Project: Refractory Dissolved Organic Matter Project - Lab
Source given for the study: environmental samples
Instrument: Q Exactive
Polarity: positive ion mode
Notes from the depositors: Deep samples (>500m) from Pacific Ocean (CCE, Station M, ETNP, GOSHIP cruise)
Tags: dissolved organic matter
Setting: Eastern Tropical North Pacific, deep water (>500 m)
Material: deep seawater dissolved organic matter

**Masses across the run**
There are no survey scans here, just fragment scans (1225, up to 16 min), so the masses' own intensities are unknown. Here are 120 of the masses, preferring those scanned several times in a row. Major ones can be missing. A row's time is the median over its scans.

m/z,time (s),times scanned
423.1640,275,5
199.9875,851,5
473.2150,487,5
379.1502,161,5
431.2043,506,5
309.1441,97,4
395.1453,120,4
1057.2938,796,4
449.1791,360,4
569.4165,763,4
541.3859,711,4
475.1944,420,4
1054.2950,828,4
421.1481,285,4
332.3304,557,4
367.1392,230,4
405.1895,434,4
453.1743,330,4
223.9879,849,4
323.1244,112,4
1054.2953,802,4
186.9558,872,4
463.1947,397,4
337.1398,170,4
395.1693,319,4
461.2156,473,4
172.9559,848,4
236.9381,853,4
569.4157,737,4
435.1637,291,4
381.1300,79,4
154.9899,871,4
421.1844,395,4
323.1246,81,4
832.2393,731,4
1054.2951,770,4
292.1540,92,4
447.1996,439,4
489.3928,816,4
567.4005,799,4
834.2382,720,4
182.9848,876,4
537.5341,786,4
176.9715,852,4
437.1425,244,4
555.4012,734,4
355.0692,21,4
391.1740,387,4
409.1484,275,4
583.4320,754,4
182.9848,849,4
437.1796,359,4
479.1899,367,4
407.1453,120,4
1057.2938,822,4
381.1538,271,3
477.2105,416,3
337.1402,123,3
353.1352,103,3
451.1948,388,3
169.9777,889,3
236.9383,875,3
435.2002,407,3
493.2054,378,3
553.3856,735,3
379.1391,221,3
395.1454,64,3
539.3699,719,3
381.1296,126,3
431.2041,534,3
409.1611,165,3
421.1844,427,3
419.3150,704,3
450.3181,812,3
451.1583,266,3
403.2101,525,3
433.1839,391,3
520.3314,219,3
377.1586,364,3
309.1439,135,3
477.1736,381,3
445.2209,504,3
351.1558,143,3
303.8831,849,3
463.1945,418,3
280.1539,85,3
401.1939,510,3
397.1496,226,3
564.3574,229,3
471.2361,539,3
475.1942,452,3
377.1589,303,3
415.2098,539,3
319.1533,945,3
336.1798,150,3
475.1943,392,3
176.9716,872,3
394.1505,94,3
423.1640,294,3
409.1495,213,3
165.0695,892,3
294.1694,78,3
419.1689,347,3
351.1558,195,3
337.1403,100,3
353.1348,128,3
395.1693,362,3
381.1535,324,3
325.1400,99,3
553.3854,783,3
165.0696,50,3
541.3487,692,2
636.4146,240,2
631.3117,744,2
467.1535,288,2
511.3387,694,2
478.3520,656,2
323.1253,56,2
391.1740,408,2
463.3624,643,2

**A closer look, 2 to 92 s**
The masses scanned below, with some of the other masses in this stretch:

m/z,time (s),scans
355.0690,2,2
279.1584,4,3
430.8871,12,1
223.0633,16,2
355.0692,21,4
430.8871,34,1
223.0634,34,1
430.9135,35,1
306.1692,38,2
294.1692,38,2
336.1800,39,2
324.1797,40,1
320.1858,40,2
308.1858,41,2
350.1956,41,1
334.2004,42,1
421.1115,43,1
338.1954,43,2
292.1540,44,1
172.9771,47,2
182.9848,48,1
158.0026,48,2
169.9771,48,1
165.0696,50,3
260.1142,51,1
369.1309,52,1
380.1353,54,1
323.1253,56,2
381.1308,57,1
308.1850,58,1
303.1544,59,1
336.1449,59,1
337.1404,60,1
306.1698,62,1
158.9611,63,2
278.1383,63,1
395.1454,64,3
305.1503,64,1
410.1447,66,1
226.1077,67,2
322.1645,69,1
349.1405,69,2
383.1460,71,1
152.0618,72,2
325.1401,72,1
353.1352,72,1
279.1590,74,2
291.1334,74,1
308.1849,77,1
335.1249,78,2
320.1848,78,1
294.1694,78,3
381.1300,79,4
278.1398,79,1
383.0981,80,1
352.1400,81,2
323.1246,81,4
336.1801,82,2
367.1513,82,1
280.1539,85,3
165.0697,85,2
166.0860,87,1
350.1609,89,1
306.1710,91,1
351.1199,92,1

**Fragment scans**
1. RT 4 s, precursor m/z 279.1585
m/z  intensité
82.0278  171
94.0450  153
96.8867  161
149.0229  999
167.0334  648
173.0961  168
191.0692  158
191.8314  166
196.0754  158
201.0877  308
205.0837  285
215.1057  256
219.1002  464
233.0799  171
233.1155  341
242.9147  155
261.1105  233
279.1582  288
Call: The ion is C16H23O4+. Estimated probability 0.97. Class: Benzene and substituted derivatives.
Annotated peaks: 279.1582: C16H23O4+ (precursor); 233.1155: C14H17O3+; 219.1002: C13H15O3+; 215.1057: C14H15O2+; 191.0692: C11H11O3+; 173.0961: C12H13O+; 167.0334: C8H7O4+; 149.0229: C8H5O3+

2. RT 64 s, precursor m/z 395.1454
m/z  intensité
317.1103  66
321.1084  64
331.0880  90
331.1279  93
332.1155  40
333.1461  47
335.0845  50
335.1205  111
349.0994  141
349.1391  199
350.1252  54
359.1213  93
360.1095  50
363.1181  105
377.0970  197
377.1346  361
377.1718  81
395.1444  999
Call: Losses from the precursor: H2O to 377.1346, CH4O to 363.1181, CH2O2 to 349.1391, CH2O2 + H2O to 331.1279.

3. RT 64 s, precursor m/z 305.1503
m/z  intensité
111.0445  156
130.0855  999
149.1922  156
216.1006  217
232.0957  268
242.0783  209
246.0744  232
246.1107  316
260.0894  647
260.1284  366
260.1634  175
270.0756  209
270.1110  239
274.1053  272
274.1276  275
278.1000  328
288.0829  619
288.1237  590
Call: Tentative composition C16H21N2O4+. A better scan would help confirm this.

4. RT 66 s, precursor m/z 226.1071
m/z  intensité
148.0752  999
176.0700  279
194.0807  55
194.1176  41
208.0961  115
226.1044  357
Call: Likely formula C11H15NO4 ([M+H]+, ion C11H16NO4+). Estimated probability 0.98.
Annotated peaks: 226.1044: C11H16NO4+ (precursor); 208.0961: C11H14NO3+; 194.0807: C10H12NO3+; 176.0700: C10H10NO2+; 148.0752: C9H10NO+

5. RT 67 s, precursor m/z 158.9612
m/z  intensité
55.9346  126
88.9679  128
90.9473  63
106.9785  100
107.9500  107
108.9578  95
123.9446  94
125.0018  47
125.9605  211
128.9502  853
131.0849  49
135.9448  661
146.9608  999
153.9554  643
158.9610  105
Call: Reads as inorganic or metal-containing ion. Estimated probability 0.80.

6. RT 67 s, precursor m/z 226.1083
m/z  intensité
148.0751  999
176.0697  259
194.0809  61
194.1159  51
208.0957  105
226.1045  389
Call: Likely formula C11H15NO4 ([M+H]+, ion C11H16NO4+). Estimated probability 0.98.
Annotated peaks: 226.1045: C11H16NO4+ (precursor); 208.0957: C11H14NO3+; 194.0809: C10H12NO3+; 176.0697: C10H10NO2+; 148.0751: C9H10NO+

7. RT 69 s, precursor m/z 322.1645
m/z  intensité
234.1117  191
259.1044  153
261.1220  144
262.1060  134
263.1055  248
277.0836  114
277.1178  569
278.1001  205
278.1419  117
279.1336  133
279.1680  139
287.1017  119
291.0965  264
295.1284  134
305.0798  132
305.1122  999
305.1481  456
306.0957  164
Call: Tentative composition C17H24NO5+. This spectrum alone may not be enough to confirm it. Much of the strong signal is not assigned to this ion.

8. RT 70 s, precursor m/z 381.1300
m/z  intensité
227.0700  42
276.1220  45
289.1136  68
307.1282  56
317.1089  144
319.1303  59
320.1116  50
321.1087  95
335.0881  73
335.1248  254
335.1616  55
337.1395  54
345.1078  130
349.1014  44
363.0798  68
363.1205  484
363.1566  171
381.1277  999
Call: Reads as metal adduct ion. Estimated probability 0.64.

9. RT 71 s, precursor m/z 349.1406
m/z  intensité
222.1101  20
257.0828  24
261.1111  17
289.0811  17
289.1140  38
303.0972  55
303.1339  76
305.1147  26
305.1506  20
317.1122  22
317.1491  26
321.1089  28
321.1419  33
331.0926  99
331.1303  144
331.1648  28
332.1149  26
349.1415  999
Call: Losses from the precursor: H2O to 331.1303, C2H4 to 321.1089, CH2O2 to 303.1339, C2H6O to 303.0972.

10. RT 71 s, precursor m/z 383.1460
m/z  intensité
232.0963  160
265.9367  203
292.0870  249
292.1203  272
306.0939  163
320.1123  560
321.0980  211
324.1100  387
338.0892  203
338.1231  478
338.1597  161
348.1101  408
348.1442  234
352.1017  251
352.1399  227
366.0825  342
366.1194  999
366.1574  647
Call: Tentative composition C20H24NaO6+. A better scan would help confirm this. Much of the strong signal is not assigned to this ion.

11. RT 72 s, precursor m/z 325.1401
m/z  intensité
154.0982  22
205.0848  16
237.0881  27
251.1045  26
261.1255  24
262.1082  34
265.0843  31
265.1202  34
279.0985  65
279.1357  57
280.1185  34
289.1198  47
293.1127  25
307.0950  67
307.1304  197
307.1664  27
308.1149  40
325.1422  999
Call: Losses from the precursor: CH4O to 293.1127, CH3NO to 280.1185, C2H6O to 279.0985.

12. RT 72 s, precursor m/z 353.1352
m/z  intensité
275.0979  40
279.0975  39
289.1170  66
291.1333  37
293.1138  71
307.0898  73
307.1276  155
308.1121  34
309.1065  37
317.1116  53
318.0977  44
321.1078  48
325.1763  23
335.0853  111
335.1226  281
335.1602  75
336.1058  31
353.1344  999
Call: Tentative composition C16H21N2O7+. A better scan would help confirm this. Estimated probability 0.73.
Annotated peaks: 353.1344: C16H21N2O7+ (precursor); 336.1058: C16H18NO7+; 335.1226: C16H19N2O6+; 321.1078: C15H17N2O6+; 317.1116: C16H17N2O5+; 309.1065: C14H17N2O6+; 308.1121: C15H18NO6+; 307.1276: C15H19N2O5+; 291.1333: C15H19N2O4+; 289.1170: C15H17N2O4+; 279.0975: C13H15N2O5+; 275.0979: C11H17NO7+•

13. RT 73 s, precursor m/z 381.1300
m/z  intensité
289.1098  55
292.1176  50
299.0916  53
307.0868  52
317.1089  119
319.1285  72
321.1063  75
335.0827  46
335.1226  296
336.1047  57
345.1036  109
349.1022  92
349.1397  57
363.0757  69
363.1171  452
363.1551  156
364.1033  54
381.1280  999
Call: Reads as metal adduct ion. Estimated probability 0.64.

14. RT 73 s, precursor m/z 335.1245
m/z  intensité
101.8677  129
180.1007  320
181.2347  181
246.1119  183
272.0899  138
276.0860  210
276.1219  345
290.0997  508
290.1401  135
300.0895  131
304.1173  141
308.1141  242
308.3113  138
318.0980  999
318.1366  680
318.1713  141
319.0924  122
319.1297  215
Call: Tentative composition C17H15N6O2+.

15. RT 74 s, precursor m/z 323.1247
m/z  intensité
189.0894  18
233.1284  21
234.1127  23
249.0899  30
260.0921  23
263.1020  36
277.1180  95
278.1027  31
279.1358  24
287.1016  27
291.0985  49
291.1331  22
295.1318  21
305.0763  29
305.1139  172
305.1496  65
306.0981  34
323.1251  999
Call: Losses from the precursor: H2O to 305.1139, CH4O to 291.0985, CH2O2 to 277.1180, C2H4O2 to 263.1020.

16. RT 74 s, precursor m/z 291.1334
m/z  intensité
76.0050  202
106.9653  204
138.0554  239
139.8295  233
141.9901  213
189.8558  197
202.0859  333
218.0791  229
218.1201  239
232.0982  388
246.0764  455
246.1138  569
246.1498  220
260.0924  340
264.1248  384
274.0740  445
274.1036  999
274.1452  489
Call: Tentative composition C15H19N2O4+.

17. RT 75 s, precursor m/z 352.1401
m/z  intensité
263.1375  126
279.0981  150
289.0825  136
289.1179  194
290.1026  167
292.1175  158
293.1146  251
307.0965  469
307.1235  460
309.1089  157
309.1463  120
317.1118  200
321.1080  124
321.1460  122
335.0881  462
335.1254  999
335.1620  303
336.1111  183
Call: Losses from the precursor: C2H4O2 to 292.1175.

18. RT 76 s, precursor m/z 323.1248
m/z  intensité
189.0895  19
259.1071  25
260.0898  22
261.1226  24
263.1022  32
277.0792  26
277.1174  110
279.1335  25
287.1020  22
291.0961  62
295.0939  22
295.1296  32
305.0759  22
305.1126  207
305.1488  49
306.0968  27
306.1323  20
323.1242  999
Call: The ion is C15H19N2O6+. Estimated probability 1.00.
Annotated peaks: 323.1242: C15H19N2O6+ (precursor); 306.0968: C15H16NO6+; 305.1126: C15H17N2O5+; 291.0961: C14H15N2O5+; 287.1020: C15H15N2O4+; 279.1335: C14H19N2O4+; 277.1174: C14H17N2O4+; 263.1022: C13H15N2O4+; 261.1226: C14H17N2O3+; 260.0898: C14H14NO4+; 259.1071: C14H15N2O3+; 189.0895: C12H13O2+

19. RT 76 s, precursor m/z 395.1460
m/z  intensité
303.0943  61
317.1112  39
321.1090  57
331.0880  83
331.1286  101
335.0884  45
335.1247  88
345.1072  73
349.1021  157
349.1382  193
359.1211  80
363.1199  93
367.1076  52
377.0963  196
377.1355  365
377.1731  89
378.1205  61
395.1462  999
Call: Reads as metal adduct ion. Estimated probability 0.67.

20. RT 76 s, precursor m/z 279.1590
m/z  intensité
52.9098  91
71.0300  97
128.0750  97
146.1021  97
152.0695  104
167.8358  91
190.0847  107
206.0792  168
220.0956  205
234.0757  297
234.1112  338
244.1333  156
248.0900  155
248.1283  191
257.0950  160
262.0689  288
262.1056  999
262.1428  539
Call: The ion is C16H23O4+. A better scan would help confirm this. Much of the strong signal is not assigned to this ion.

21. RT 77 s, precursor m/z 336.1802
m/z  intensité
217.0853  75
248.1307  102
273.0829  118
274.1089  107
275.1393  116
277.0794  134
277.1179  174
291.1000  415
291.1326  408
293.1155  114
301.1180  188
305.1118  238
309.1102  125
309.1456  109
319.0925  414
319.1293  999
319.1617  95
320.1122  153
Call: Tentative composition C18H26NO5+. This spectrum alone may not be enough to confirm it. Much of the strong signal is not assigned to this ion.

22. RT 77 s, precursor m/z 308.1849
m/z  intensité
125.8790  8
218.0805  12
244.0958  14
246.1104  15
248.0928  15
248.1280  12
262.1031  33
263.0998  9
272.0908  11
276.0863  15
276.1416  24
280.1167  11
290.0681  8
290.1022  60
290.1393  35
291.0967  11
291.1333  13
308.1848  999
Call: Tentative composition C17H26NO4+. A better scan would help confirm this.

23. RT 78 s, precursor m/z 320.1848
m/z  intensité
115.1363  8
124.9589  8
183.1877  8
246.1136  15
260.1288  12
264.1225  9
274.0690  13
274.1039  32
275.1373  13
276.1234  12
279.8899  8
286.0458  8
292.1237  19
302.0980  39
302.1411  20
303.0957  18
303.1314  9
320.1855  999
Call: Tentative composition C18H26NO4+. This ion alone may not settle the call.

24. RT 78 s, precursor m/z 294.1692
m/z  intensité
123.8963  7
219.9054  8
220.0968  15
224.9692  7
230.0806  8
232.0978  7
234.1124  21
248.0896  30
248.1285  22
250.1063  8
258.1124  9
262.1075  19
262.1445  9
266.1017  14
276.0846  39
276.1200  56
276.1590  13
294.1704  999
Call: Reads as metal adduct ion. A better scan would help confirm this. Estimated probability 0.70.

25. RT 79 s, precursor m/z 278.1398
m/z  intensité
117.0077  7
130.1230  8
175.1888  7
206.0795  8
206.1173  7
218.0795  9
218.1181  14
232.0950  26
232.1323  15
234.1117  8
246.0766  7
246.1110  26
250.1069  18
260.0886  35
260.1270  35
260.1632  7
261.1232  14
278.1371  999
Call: Tentative composition C15H20NO4+. Estimated probability 0.84.
Annotated peaks: 278.1371: C15H20NO4+ (precursor); 260.1270: C15H18NO3+; 250.1069: C13H16NO4+; 246.1110: C14H16NO3+; 234.1117: C13H16NO3+; 232.1323: C14H18NO2+; 232.0950: C13H14NO3+; 218.0795: C12H12NO3+; 206.1173: C12H16NO2+; 206.0795: C11H12NO3+; 130.1230: C7H16NO+

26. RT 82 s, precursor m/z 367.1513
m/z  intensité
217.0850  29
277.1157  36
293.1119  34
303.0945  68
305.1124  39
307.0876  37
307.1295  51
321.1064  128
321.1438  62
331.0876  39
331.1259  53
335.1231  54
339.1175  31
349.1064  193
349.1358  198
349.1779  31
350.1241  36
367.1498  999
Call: Losses from the precursor: NH3 to 350.1241, C2H4O2 to 307.1295.

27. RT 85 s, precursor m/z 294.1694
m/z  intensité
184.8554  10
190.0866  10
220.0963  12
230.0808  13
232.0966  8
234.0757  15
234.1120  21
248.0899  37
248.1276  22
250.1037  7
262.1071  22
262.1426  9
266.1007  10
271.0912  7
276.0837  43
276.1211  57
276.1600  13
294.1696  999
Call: Reads as metal adduct ion. A better scan would help confirm this. Estimated probability 0.70.

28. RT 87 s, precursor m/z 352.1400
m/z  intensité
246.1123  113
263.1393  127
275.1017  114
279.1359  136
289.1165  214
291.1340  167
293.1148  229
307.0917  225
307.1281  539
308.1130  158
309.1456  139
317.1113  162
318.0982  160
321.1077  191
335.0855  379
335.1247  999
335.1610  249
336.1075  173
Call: Reads as metal adduct ion. Estimated probability 0.62.

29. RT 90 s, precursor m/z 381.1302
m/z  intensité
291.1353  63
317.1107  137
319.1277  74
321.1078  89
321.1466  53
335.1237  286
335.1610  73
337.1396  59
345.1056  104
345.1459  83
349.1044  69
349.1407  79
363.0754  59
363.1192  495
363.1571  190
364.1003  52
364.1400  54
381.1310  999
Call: Reads as metal adduct ion. Estimated probability 0.64.

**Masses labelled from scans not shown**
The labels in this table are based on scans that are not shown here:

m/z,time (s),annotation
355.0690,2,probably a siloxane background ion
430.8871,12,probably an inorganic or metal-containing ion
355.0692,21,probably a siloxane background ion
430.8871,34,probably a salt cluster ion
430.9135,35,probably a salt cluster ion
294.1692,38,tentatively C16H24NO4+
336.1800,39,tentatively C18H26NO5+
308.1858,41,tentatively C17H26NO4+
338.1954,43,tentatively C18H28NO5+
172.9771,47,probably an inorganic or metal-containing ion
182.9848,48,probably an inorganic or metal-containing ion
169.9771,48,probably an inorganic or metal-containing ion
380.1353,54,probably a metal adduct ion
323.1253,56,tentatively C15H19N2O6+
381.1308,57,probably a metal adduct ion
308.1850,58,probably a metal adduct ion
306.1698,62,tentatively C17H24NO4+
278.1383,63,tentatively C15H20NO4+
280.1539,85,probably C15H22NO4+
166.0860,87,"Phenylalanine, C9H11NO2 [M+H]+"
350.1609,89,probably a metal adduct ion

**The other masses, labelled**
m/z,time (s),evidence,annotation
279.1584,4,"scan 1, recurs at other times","C16H23O4+ (perhaps background, or a peak's tail)"
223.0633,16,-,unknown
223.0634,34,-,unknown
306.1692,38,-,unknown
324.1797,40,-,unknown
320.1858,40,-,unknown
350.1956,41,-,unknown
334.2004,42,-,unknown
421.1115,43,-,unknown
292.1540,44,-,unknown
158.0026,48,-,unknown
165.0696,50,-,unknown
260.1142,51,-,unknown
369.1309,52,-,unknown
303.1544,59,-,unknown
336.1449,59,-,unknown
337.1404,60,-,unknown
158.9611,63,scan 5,probably an inorganic or metal-containing ion
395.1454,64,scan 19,probably a metal adduct ion
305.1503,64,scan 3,tentatively C16H21N2O4+
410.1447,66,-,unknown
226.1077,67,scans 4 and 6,probably C11H15NO4 [M+H]+
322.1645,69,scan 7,tentatively C17H24NO5+ (the spectrum may be mixed)
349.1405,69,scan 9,unknown
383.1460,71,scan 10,tentatively C20H24NaO6+ (the spectrum may be mixed)
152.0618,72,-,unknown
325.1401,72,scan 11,unknown
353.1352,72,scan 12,tentatively C16H21N2O7+
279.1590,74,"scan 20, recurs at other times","probably C16H23O4+ (the spectrum may be mixed) (perhaps background, or a peak's tail)"
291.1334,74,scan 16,tentatively C15H19N2O4+
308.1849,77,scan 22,tentatively C17H26NO4+
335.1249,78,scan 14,tentatively C17H15N6O2+
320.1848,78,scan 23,tentatively C18H26NO4+
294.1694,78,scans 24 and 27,probably a metal adduct ion
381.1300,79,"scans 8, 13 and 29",probably a metal adduct ion
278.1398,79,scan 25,tentatively C15H20NO4+
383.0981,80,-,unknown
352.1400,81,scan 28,probably a metal adduct ion
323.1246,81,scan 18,C15H19N2O6+
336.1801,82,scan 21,tentatively C18H26NO5+ (the spectrum may be mixed)
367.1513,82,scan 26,unknown
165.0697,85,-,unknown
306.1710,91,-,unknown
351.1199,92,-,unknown